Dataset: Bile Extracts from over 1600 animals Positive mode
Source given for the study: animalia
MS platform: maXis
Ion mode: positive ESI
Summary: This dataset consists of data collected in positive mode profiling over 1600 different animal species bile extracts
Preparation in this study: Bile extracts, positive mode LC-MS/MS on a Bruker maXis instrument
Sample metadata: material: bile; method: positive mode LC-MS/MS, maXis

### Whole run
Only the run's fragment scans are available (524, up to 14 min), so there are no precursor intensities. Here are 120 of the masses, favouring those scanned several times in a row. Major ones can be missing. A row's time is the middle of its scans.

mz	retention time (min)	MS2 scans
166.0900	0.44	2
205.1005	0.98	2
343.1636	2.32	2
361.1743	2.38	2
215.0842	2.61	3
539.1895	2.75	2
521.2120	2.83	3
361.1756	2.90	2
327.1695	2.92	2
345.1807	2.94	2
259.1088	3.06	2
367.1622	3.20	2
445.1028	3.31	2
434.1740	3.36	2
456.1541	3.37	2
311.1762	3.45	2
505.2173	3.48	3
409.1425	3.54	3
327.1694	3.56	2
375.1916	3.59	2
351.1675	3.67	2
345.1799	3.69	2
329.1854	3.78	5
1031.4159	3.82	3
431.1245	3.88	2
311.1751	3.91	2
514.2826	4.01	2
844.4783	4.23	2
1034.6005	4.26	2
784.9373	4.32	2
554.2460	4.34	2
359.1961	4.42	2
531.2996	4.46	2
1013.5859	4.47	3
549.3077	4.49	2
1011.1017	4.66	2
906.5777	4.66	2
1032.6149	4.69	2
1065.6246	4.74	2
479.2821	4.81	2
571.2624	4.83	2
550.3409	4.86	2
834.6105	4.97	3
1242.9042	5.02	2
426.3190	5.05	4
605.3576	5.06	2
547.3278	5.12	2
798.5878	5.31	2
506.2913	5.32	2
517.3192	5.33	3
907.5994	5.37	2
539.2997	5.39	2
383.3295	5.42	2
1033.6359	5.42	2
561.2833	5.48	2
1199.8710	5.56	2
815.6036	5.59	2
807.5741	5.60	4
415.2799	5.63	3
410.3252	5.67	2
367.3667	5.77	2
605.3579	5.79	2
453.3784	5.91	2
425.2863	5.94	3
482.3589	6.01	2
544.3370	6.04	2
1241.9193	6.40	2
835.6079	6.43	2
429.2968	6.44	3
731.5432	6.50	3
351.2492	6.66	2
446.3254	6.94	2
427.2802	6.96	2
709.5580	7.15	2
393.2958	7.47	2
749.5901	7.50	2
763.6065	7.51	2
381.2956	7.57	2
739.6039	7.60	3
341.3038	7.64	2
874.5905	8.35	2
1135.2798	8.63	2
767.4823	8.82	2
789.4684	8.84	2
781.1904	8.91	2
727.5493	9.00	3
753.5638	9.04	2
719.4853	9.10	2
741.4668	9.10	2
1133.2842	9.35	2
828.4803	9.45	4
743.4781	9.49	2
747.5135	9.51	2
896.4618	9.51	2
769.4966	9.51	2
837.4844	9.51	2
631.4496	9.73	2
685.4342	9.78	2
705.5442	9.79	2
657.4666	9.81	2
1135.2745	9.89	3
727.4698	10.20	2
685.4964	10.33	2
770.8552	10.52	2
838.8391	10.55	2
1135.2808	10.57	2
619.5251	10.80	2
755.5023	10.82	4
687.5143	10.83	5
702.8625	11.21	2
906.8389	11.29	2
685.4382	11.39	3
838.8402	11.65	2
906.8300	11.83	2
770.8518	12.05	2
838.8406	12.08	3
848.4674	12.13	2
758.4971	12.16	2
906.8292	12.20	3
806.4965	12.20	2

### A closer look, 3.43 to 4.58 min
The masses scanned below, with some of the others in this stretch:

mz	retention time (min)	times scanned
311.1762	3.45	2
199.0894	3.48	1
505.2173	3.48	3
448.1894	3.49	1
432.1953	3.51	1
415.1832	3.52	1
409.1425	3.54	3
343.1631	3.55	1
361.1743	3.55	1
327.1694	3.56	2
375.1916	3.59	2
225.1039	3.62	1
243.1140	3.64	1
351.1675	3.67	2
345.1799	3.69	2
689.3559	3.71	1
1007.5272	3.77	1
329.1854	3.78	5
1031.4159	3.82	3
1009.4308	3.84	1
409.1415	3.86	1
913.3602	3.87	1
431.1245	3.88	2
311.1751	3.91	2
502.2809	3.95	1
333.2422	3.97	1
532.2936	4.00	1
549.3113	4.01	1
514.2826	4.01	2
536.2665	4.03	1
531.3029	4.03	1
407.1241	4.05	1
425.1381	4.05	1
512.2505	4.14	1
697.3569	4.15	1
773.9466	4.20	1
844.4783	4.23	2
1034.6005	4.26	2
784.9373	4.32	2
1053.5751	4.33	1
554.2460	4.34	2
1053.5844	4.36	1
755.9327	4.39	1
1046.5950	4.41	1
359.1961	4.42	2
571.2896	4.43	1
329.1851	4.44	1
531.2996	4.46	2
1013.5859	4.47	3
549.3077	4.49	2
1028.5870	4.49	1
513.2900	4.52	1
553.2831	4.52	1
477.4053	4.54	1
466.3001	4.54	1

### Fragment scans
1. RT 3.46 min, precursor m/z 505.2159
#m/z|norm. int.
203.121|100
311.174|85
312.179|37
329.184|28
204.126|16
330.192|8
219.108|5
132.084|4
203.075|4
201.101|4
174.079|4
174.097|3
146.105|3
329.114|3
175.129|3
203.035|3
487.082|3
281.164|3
Ion formula probably C25H33N2O9+.
Peak formulas, by exact mass: m/z 311.174 C19H23N2O2+; m/z 329.184 C19H25N2O3+; m/z 330.192 C16H28NO6+

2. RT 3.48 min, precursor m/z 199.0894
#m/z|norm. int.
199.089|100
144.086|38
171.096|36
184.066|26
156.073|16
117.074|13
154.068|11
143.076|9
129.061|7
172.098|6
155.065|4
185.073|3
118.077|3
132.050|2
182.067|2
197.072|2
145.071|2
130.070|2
Neutral losses: CO to 171.096, CH3NO to 154.068.

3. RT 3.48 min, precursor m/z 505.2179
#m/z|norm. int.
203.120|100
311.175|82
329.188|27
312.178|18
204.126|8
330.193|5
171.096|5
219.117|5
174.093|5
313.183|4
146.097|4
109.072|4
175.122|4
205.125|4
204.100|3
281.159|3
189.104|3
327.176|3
Ion formula probably C25H33N2O9+.

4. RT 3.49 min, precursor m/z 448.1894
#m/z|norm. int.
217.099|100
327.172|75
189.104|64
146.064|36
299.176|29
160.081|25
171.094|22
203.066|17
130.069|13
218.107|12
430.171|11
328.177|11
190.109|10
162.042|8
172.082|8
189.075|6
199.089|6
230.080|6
Ion formula probably C22H30N3O5S+.
Peak formulas, by exact mass: m/z 130.069 C6H12NS+; m/z 171.094 C8H15N2S+; m/z 189.075 C8H13O5+; m/z 189.104 C8H17N2OS+; m/z 199.089 C9H15N2OS+; m/z 203.066 C7H11N2O5+; m/z 299.176 C18H23N2O2+; m/z 327.172 C16H27N2O3S+

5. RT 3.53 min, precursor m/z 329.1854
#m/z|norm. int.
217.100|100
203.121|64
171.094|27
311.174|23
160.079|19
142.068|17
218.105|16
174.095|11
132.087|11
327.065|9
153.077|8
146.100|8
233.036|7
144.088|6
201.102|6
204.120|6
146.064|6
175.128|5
[M+H]+ of C19H24N2O3; best candidate, uncertain: O=C(C1CCC(O)CC1)N1CC(=O)N2CCc3ccccc3C2C1. Much of the strong signal is not assigned to this ion.

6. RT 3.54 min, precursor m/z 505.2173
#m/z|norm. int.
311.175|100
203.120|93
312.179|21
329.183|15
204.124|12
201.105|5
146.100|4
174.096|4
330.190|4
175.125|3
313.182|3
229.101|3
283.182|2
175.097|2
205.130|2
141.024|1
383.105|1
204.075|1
Ion formula probably C25H33N2O9+.

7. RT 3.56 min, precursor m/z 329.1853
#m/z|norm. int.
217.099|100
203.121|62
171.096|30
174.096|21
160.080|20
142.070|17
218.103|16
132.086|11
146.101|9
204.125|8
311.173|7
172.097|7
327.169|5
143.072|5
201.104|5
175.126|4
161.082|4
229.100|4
Ion formula probably C19H25N2O3+. Much of the strong signal is not assigned to this ion.

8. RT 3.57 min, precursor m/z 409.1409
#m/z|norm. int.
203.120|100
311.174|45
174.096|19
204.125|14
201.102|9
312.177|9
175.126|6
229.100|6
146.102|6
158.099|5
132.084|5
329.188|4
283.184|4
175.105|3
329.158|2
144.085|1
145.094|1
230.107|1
Likely formula C19H24N2O6S ([M+H]+, ion C19H25N2O6S+). Class: Tetrahydroisoquinolines.
Possible structures for C19H24N2O6S [M+H]+ (probability): O=C(C1CCC(OS(=O)(=O)O)CC1)N1CC(=O)N2CCc3ccccc3C2C1 (in silico) 15%; other 85%
Peak formulas, by exact mass: m/z 132.084 C6H14NS+; m/z 158.099 C8H16NS+; m/z 175.126 C8H19N2S+; m/z 201.102 C12H13N2O+; m/z 203.120 C9H19N2OS+; m/z 311.174 C19H23N2O2+

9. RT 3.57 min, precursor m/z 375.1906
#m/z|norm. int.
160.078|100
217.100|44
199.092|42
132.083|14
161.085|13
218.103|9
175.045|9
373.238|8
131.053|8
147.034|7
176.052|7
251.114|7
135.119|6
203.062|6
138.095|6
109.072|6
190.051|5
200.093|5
Ion formula probably C20H27N2O5+. This scan alone may not settle the call. Much of the strong signal is not assigned to this ion.

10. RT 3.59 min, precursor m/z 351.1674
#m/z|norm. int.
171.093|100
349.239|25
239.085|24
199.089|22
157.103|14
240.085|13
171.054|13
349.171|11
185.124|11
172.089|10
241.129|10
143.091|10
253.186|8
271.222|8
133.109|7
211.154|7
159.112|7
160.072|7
Ion formula probably C19H24N2NaO3+. Another ion of the same compound would help confirm this. Much of the strong signal is not assigned to this ion.

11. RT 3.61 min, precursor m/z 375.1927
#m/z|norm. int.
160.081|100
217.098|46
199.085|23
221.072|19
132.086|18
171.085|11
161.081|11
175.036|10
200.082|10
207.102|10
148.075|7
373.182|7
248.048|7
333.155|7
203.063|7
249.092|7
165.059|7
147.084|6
Ion formula probably C20H27N2O5+. This scan alone may not settle the call. Much of the strong signal is not assigned to this ion.

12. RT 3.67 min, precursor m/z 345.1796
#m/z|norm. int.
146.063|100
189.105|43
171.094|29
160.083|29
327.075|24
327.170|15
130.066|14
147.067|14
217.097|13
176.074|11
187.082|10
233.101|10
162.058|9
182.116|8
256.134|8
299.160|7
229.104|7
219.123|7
Ion formula probably C19H25N2O4+. This scan alone may not settle the call. Much of the strong signal is not assigned to this ion.

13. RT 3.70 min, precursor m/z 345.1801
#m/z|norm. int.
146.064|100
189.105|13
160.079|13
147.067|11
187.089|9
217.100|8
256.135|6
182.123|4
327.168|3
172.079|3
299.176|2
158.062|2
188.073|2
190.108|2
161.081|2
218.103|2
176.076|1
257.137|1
Likely formula C19H24N2O4 ([M+H]+, ion C19H25N2O4+). Much of the strong signal is not assigned to this ion.

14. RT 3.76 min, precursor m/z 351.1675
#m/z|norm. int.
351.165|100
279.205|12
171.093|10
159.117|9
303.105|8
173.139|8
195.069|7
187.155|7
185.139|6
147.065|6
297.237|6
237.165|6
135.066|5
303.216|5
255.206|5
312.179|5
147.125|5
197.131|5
Ion formula probably C19H24N2NaO3+. Another ion of the same compound would help confirm this.

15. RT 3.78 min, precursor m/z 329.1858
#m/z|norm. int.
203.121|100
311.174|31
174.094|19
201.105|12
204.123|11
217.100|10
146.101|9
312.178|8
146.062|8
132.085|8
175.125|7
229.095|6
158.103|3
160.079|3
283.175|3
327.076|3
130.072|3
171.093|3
Ion formula C19H25N2O3+; adduct and structure open. This scan alone may not settle the call. Much of the strong signal is not assigned to this ion.

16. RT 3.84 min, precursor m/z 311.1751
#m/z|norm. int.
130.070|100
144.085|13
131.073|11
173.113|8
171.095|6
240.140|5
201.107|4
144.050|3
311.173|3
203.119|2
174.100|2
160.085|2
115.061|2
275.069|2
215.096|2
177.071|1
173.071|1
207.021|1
Ion formula probably C19H23N2O2+. May be an in-source fragment. Much of the strong signal is not assigned to this ion.

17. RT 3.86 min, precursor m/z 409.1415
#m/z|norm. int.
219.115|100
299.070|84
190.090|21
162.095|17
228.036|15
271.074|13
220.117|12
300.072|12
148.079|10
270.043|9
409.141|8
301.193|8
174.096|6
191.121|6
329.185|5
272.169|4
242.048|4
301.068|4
Likely formula C19H24N2O6S ([M+H]+, ion C19H25N2O6S+). Class: Tetrahydroisoquinolines.
Possible structures for C19H24N2O6S [M+H]+ (probability): O=C(C1CCCCC1)N1CC(=O)N2CCc3ccc(OS(=O)(=O)O)cc3C2C1 (in silico) 20%; other 80%
Peak formulas, by exact mass: m/z 148.079 C6H14NOS+; m/z 162.095 C7H16NOS+; m/z 190.090 C8H16NO2S+; m/z 191.121 C8H19N2OS+; m/z 228.036 C12H8N2OS+•; m/z 270.043 C11H12NO5S+; m/z 271.074 C11H15N2O4S+; m/z 299.070 C12H15N2O5S+; m/z 329.185 C19H25N2O3+; m/z 409.141 precursor

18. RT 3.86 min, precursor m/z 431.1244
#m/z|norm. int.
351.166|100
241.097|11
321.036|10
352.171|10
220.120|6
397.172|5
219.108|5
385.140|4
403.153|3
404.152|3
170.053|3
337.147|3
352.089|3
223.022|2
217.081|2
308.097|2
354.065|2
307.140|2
Elutes with scan 17, and together they fit one molecule, C19H24N2O6S, as [M+H]+ there and [M+Na]+ here. So this ion is probably C19H24N2NaO6S+.
Peak formulas, by exact mass: m/z 351.166 C19H24N2NaO3+

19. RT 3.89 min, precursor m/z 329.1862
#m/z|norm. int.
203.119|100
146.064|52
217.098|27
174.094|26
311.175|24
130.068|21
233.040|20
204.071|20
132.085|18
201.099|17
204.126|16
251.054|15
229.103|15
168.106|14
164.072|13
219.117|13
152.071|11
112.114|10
Likely formula C19H24N2O3 ([M+H]+, ion C19H25N2O3+). Much of the strong signal is not assigned to this ion.

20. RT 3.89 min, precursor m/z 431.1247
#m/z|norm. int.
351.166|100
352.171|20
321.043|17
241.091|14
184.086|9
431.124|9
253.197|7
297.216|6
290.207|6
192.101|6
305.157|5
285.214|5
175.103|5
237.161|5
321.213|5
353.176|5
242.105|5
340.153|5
Appears at about the same time as scan 17, and together they fit one molecule, C19H24N2O6S, as [M+H]+ there and [M+Na]+ here. That would make the ion C19H24N2NaO6S+.
Peak formulas, by exact mass: m/z 192.101 C11H14NO2+; m/z 321.043 C15H13O6S+; m/z 340.153 C18H23NNaO4+; m/z 351.166 C19H24N2NaO3+; m/z 431.124 precursor

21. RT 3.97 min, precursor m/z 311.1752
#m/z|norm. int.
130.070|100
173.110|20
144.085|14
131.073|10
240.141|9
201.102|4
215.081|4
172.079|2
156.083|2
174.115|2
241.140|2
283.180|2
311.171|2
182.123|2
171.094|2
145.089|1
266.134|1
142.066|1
Ion formula probably C19H23N2O2+. Much of the strong signal is not assigned to this ion.

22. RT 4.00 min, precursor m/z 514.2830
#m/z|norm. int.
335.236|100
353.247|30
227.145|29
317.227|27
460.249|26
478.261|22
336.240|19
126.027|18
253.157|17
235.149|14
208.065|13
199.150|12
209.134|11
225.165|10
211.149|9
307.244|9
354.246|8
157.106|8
[M+H]+ of C26H43NO7S; best candidate, uncertain: 7-oxo-taurodeoxycholate, CC(CCC(=O)NCCS(=O)(=O)O)C1CCC2C3C(=O)CC4CC(O)CCC4(C)C3CC(O)C12C.
Possible structures for C26H43NO7S [M+H]+ (probability): 7-oxo-taurodeoxycholate, CC(CCC(=O)NCCS(=O)(=O)O)C1CCC2C3C(=O)CC4CC(O)CCC4(C)C3CC(O)C12C 69%; other 31%
Peak formulas, by exact mass: m/z 199.150 C12H23S+; m/z 209.134 C13H21S+; m/z 211.149 C16H19+; m/z 225.165 C14H25S+; m/z 227.145 C13H23OS+; m/z 235.149 C18H19+; m/z 253.157 C18H21O+; m/z 317.227 C24H29+; m/z 335.236 C24H31O+; m/z 353.247 C24H33O2+; m/z 460.249 C26H38NO4S+; m/z 478.261 C26H40NO5S+

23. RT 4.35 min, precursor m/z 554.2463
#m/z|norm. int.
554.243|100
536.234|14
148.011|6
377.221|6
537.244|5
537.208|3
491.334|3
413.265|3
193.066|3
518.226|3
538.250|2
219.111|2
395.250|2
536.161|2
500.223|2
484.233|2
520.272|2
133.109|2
Neutral losses: H2O to 536.234, 2 H2O to 518.226.

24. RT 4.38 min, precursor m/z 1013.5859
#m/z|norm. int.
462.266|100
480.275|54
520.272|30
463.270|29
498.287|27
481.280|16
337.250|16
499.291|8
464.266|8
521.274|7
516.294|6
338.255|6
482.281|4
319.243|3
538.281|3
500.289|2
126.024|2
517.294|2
Ion formula probably C52H89N2O13S2+. Another ion of the same compound would help confirm this.

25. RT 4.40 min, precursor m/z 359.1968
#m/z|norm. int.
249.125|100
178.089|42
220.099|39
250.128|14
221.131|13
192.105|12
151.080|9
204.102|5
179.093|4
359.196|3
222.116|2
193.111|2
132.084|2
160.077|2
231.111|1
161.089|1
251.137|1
Likely formula C20H26N2O4 ([M+H]+, ion C20H27N2O4+). Class: Tetrahydroisoquinolines.
Peak formulas, by exact mass: m/z 204.102 C12H14NO2+; m/z 221.131 C17H17+; m/z 249.125 C13H17N2O3+; m/z 359.196 precursor

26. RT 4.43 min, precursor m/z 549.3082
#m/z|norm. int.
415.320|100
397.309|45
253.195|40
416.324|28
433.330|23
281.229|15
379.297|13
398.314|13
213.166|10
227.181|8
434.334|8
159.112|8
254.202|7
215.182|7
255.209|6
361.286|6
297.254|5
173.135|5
Ion formula C27H49O9S+; adduct and structure open. This scan alone may not settle the call. Much of the strong signal is not assigned to this ion.

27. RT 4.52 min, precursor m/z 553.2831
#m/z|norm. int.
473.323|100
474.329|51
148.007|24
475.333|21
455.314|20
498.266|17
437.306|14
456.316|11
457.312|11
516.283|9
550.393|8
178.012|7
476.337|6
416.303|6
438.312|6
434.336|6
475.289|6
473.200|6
Ion formula probably C29H45O8S+. This scan alone may not settle the call.
Peak formulas, by exact mass: m/z 437.306 C26H45O3S+; m/z 455.314 C29H43O4+; m/z 473.200 C26H33O6S+; m/z 473.323 C29H45O5+; m/z 475.289 C28H43O4S+; m/z 498.266 C26H42O7S+•

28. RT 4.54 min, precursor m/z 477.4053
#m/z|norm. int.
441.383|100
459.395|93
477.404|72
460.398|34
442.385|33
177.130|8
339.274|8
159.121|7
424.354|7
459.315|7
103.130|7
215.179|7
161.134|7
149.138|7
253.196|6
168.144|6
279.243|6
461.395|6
Likely formula C29H52N2O3 ([M+H]+, ion C29H53N2O3+). Class: Steroids and steroid derivatives.
Possible structures for C29H52N2O3 [M+H]+ (probability): CC(CCC(=O)NCCCCCN)C1CCC2C3CCC4CC(O)CCC4(C)C3CC(O)C12C (in silico) 11%; other 89%
Peak formulas, by exact mass: m/z 215.179 C16H23+; m/z 253.196 C19H25+; m/z 279.243 C17H31N2O+; m/z 424.354 C29H46NO+; m/z 441.383 C29H49N2O+; m/z 459.395 C29H51N2O2+; m/z 477.404 precursor

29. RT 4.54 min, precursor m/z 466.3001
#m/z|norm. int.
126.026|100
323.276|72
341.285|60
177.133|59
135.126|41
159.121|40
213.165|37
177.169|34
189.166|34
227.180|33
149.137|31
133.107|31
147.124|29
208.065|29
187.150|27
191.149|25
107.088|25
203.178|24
Low-mass fragments fit 147.124 C5H15N4O+.

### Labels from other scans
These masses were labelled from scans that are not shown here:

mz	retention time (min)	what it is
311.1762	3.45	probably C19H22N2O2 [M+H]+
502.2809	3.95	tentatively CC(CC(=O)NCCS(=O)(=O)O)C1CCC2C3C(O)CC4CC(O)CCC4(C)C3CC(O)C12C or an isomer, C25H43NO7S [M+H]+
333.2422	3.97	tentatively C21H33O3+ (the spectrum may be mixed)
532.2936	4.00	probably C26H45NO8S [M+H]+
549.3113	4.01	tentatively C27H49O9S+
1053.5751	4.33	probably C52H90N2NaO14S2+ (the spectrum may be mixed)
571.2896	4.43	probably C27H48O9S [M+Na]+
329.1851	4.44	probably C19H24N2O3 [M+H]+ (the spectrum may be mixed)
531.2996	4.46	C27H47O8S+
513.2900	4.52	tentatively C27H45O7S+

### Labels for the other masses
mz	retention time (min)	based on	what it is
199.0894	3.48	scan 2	unlabelled
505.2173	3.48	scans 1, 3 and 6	tentatively C25H33N2O9+
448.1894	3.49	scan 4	tentatively C22H30N3O5S+
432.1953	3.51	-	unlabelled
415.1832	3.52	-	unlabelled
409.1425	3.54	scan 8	probably C19H24N2O6S [M+H]+
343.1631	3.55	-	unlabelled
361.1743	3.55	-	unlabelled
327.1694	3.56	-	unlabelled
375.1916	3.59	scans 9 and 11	tentatively C20H27N2O5+ (the spectrum may be mixed)
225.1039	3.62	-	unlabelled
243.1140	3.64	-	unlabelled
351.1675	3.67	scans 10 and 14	tentatively C19H24N2NaO3+ (the spectrum may be mixed)
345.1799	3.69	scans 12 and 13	probably C19H24N2O4 [M+H]+ (the spectrum may be mixed)
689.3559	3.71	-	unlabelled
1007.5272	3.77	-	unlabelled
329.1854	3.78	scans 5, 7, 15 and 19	tentatively O=C(C1CCC(O)CC1)N1CC(=O)N2CCc3ccccc3C2C1, C19H24N2O3 [M+H]+ (the spectrum may be mixed)
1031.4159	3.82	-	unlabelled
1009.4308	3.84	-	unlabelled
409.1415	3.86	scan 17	probably C19H24N2O6S [M+H]+
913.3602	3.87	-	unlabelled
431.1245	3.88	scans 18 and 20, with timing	probably [M+Na]+ of the molecule that gives 409.1415 (C19H24N2O6S)
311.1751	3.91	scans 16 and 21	tentatively C19H23N2O2+ (the spectrum may be mixed)
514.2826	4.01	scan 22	tentatively 7-oxo-taurodeoxycholate, C26H43NO7S [M+H]+
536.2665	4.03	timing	probably [M+Na]+ of the molecule that gives 514.2826 (tentatively 7-oxo-taurodeoxycholate)
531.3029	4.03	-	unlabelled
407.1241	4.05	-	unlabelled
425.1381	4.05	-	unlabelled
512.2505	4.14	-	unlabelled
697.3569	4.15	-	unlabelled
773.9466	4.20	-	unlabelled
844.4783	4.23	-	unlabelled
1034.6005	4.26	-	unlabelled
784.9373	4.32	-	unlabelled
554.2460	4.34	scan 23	unlabelled
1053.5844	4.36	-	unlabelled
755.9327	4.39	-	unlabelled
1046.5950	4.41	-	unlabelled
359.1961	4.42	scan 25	probably C20H26N2O4 [M+H]+
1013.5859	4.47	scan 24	tentatively C52H89N2O13S2+
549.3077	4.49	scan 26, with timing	probably [M+H]+ of the molecule that gives 571.2896 (C27H48O9S)
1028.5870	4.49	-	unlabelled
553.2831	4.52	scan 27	tentatively C29H45O8S+
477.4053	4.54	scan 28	probably C29H52N2O3 [M+H]+
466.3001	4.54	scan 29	unlabelled

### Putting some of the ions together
- At 3.86 min, 2 masses probably come from one molecule, C19H24N2O6S: 409.1415 [M+H]+ and 431.1245 [M+Na]+.
- At 4.01 min, 2 masses probably come from one molecule, tentatively 7-oxo-taurodeoxycholate (C26H43NO7S): 514.2826 [M+H]+ and 536.2665 [M+Na]+.
- At 4.43 min, 2 masses probably come from one molecule, C27H48O9S: 571.2896 [M+Na]+ and 549.3077 [M+H]+.